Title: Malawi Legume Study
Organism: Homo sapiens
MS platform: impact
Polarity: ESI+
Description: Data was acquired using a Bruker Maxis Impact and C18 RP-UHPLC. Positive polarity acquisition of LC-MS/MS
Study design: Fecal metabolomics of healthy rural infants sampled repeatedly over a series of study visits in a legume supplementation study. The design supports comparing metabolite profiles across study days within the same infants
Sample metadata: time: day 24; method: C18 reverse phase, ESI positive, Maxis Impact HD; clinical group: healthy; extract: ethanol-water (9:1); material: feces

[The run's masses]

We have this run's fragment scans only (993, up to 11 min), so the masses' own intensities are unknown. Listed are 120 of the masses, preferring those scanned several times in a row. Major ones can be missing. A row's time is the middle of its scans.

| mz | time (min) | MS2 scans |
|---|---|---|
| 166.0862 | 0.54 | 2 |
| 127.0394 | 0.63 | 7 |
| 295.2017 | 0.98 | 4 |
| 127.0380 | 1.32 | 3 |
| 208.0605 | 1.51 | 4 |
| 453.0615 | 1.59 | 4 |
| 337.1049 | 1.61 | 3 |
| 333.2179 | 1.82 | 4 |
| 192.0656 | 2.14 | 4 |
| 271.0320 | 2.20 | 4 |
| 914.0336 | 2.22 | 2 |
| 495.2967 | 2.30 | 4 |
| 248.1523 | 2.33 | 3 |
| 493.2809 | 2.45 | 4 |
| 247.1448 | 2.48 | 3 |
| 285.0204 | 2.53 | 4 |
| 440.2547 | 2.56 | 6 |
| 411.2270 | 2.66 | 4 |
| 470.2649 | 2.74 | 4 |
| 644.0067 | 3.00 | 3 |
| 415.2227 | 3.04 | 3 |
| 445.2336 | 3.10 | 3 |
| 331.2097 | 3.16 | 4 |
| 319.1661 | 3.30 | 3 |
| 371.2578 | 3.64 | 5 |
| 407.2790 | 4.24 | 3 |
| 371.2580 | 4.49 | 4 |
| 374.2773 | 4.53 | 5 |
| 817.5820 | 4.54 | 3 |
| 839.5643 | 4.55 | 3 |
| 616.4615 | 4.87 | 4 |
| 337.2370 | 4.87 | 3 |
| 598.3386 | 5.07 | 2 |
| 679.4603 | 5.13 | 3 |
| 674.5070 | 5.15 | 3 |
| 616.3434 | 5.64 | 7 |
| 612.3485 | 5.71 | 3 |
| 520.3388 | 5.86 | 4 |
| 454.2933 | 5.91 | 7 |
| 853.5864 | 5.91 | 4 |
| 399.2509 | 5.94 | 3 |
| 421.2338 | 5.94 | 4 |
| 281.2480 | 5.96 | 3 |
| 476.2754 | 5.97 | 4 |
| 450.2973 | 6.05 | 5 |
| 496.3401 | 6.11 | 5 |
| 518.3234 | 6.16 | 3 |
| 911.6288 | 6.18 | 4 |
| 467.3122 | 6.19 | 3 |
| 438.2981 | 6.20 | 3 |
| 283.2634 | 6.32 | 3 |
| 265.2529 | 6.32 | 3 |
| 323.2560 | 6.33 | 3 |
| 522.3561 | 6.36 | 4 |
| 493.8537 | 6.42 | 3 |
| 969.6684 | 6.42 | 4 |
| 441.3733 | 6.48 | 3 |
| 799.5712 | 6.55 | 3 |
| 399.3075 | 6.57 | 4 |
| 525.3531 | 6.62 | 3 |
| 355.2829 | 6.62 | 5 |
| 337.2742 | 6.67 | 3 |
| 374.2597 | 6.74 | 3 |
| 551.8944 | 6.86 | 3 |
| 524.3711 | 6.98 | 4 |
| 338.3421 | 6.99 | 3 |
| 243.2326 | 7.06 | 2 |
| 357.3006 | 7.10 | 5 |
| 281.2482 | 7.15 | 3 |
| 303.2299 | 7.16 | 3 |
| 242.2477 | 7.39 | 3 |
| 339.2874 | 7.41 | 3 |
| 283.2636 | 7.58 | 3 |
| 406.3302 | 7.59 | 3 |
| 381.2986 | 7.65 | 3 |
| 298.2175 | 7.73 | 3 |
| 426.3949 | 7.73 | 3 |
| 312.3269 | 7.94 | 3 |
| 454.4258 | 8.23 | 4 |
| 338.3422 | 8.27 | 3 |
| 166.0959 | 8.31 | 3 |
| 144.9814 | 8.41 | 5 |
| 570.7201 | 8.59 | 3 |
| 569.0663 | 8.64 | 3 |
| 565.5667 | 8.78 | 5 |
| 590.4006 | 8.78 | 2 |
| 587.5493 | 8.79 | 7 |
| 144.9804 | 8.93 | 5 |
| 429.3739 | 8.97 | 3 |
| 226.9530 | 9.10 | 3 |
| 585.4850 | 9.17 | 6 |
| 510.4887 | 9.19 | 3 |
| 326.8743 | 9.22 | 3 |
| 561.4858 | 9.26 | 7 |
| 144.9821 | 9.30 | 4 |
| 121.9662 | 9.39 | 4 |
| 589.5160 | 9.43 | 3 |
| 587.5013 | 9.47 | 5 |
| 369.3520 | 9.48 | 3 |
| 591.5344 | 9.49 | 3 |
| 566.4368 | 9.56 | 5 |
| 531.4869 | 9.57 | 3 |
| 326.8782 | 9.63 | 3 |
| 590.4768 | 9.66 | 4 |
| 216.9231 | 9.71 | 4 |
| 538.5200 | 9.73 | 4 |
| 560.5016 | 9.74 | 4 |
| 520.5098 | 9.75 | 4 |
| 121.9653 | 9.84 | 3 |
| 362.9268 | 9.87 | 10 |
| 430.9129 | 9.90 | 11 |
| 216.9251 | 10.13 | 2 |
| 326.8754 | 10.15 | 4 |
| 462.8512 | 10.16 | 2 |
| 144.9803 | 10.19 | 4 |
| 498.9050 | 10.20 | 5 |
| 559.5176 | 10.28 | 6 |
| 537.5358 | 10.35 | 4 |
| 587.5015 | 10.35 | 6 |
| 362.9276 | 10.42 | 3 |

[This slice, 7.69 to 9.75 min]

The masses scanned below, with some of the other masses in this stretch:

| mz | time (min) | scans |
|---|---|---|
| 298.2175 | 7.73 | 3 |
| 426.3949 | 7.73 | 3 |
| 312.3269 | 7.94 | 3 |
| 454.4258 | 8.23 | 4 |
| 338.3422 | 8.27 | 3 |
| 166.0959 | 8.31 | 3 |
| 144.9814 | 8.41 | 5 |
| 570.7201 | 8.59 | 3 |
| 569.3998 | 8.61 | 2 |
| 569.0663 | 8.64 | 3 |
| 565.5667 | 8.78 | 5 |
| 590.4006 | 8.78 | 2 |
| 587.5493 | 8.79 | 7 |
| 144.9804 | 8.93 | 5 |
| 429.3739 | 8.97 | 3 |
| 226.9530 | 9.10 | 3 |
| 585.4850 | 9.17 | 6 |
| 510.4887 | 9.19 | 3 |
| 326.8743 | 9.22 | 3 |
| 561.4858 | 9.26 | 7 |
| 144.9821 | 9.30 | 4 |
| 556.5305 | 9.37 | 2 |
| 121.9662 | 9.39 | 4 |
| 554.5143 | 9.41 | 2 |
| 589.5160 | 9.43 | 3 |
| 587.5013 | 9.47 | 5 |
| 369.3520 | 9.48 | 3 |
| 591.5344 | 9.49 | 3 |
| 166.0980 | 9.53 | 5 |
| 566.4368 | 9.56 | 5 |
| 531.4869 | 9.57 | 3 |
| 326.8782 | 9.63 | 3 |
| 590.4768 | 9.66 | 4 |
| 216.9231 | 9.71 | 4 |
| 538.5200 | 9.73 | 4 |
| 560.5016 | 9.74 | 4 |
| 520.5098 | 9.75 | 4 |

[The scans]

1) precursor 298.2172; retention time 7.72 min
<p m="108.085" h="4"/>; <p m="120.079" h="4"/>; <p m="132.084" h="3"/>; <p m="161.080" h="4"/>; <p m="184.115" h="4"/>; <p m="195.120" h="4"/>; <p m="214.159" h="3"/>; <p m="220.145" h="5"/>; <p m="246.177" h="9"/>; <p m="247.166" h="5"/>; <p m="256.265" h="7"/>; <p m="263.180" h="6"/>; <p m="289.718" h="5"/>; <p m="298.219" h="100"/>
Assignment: Mass differences fit H2O + NH3 to 263.180.

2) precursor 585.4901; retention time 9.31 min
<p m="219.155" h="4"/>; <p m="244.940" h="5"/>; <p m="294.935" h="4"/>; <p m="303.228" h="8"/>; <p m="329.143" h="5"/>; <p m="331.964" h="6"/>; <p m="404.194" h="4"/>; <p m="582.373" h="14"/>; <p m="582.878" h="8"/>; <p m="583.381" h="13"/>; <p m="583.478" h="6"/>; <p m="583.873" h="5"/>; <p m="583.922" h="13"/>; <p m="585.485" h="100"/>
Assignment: Best ion formula, uncertain: C38H65O4+. A better scan would help confirm this.

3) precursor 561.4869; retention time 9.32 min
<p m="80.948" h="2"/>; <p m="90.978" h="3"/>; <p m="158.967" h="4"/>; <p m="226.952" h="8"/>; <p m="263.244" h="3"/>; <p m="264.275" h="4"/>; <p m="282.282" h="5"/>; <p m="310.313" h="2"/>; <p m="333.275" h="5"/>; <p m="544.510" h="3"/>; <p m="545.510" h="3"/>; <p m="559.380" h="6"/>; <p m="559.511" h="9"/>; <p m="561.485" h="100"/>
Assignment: Best ion formula, uncertain: C34H66NaO4+. This ion alone may not settle the call.

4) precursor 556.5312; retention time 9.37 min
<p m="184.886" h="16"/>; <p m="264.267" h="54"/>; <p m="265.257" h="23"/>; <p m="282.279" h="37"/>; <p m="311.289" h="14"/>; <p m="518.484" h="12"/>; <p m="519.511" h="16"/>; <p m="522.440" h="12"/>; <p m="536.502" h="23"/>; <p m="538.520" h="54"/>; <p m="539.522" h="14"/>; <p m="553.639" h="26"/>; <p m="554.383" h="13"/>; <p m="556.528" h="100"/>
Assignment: C34H70NO4+; most likely C34H69NO4 as [M+H]+. No structure assigned.

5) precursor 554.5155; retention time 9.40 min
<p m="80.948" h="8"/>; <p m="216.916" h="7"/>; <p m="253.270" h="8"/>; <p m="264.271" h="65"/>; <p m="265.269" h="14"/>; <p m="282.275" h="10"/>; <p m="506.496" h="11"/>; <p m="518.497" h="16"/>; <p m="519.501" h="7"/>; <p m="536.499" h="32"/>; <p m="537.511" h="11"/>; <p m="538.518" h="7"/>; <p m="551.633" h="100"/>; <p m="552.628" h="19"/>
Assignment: Composition C34H68NO4+; not identified further. A better scan would help confirm this.

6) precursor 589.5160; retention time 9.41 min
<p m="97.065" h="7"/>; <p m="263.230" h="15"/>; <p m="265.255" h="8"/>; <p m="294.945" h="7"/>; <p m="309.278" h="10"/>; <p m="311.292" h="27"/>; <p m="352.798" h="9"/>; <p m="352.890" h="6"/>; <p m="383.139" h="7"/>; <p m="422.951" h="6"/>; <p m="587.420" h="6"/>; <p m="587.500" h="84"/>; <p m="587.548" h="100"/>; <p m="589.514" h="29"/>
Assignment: Best ion formula, uncertain: C36H70NaO4+. A better scan would help confirm this.

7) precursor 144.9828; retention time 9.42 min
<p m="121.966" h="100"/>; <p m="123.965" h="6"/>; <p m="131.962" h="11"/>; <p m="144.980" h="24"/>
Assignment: Reads as inorganic or metal-containing ion.

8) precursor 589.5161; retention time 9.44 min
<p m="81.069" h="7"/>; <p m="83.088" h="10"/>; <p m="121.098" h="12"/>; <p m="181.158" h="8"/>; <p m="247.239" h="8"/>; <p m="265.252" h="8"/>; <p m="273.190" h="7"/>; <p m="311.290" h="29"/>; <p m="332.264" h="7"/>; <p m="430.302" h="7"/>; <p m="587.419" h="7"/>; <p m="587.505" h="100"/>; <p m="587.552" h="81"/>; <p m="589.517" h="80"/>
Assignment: Best ion formula, uncertain: C36H70NaO4+. A better scan would help confirm this.

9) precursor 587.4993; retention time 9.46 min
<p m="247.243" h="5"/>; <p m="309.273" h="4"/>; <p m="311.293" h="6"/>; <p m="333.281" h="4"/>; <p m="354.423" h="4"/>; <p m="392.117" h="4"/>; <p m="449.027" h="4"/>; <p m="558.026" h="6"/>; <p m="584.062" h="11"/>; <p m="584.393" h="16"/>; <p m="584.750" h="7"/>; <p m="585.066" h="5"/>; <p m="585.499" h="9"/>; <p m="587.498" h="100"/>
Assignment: Best ion formula, uncertain: C36H68NaO4+. A better scan would help confirm this.

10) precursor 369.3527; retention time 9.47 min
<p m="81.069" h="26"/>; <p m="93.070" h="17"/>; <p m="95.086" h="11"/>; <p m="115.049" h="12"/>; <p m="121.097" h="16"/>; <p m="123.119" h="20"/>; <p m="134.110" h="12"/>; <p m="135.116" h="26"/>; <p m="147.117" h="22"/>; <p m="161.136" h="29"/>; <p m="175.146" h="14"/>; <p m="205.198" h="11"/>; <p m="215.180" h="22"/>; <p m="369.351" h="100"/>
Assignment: Best ion formula, uncertain: C27H45+.

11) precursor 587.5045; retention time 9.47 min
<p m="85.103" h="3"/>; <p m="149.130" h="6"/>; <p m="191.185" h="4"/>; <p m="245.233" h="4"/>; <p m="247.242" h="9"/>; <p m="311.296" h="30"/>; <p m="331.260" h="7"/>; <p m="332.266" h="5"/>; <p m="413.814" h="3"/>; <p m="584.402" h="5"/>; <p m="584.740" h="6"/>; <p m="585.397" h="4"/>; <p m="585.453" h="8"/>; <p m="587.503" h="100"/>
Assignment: Best ion formula, uncertain: C38H67O4+.

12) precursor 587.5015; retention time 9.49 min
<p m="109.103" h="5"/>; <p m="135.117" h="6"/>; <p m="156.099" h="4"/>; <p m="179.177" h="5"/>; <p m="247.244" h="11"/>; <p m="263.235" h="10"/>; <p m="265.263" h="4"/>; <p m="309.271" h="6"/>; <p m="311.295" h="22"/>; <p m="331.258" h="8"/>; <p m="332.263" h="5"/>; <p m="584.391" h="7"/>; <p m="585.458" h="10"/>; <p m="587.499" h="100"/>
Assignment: Composition C36H68NaO4+; not identified further. This ion alone may not settle the call.

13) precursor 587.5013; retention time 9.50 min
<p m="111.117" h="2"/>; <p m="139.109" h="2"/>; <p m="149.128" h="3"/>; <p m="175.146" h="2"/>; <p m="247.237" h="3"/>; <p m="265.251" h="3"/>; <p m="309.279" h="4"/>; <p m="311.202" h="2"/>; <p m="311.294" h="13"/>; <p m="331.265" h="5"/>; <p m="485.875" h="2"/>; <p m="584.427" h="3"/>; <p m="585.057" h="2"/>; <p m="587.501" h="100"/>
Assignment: Best ion formula, uncertain: C36H68NaO4+. A better scan would help confirm this.

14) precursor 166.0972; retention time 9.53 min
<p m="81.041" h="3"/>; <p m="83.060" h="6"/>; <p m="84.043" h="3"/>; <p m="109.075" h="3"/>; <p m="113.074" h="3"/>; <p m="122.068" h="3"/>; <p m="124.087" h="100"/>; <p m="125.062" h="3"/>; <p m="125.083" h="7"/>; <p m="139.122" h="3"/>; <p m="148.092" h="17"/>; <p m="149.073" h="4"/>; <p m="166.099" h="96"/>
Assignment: C8H12N3O+; most likely C8H11N3O as [M+H]+. No structure assigned.
Possible structures for C8H11N3O [M+H]+ (probability): N-(2,5-dimethylpyrimidin-4-yl)acetamide, CC(=O)Nc1nc(C)ncc1C (in silico): 0.09; CC(=O)Nc1cnc(C)nc1C (in silico): 0.04; CC(=O)Nc1nc(C)cnc1C (in silico): 0.04; none of these: 0.83
Assigned peaks: 83.060 = C4H7N2+; 124.087 = C6H10N3+; 166.099 = precursor

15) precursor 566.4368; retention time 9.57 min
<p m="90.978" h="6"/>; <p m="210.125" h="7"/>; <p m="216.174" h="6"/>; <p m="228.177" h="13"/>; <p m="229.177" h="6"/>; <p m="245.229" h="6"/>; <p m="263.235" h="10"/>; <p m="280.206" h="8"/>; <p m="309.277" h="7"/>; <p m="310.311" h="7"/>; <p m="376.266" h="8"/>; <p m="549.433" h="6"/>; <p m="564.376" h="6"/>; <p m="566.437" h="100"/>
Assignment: Best ion formula, uncertain: C33H60NO6+. A better scan would help confirm this.

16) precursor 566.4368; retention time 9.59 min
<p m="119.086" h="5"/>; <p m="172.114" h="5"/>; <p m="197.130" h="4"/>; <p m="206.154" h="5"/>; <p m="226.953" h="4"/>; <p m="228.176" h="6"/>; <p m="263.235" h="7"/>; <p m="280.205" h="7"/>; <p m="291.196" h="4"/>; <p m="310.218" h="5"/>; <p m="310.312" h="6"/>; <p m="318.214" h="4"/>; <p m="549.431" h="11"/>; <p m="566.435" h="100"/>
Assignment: By mass alone: 119.086 C9H11+.

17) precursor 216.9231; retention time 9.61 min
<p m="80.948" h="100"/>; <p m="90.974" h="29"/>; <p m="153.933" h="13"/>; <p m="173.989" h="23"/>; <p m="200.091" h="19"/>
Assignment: Best ion formula, uncertain: C5H4Cl3O3+. A better scan would help confirm this.

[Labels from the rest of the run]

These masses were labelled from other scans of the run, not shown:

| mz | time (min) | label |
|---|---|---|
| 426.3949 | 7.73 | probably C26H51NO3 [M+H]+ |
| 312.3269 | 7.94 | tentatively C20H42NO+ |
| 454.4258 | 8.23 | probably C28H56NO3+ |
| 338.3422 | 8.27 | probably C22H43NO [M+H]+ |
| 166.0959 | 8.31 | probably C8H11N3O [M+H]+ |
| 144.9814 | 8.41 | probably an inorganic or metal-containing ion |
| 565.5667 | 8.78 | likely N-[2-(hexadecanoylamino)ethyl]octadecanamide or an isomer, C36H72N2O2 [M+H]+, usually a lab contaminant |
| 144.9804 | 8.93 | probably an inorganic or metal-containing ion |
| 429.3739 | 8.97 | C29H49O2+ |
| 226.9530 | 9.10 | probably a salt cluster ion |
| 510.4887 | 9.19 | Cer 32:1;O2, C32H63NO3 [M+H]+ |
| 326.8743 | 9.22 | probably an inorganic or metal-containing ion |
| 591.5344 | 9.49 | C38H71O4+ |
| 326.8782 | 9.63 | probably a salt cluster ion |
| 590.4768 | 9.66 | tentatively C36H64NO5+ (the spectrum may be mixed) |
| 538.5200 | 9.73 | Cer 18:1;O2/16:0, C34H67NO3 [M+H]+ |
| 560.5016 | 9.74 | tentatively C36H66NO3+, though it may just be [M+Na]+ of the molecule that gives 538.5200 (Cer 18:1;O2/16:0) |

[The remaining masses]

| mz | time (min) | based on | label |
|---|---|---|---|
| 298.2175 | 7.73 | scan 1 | unknown |
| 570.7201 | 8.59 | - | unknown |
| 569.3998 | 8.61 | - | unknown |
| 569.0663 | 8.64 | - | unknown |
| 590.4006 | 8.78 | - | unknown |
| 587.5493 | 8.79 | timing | probably [M+Na]+ of the molecule that gives 565.5667 (likely N-[2-(hexadecanoylamino)ethyl]octadecanamide or an isomer), usually a lab contaminant |
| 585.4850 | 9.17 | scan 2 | tentatively C38H65O4+ |
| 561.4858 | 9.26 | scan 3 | tentatively C34H66NaO4+ |
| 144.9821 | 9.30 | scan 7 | probably an inorganic or metal-containing ion |
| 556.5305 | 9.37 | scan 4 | probably C34H69NO4 [M+H]+ |
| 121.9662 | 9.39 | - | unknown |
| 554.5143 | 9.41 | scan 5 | probably C34H68NO4+ |
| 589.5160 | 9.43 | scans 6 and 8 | tentatively C36H70NaO4+ |
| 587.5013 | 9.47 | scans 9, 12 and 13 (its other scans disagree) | tentatively C36H68NaO4+ |
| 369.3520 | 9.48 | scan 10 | tentatively C27H45+ |
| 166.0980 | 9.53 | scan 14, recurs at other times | probably C8H11N3O [M+H]+ (perhaps background, or a peak's tail) |
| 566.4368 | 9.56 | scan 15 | tentatively C33H60NO6+ |
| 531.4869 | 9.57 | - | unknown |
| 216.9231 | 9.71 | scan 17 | tentatively C5H4Cl3O3+ |
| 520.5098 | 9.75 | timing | probably [M+H-H2O]+ of the molecule that gives 538.5200 (Cer 18:1;O2/16:0) |

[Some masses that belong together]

- At 8.78 min, 2 masses probably come from one molecule, likely N-[2-(hexadecanoylamino)ethyl]octadecanamide or an isomer (C36H72N2O2), usually a lab contaminant: 565.5667 [M+H]+ and 587.5493 [M+Na]+.
- At 9.73 min, 2 masses probably come from one molecule, Cer 18:1;O2/16:0 (C34H67NO3): 538.5200 [M+H]+ and 520.5098 [M+H-H2O]+.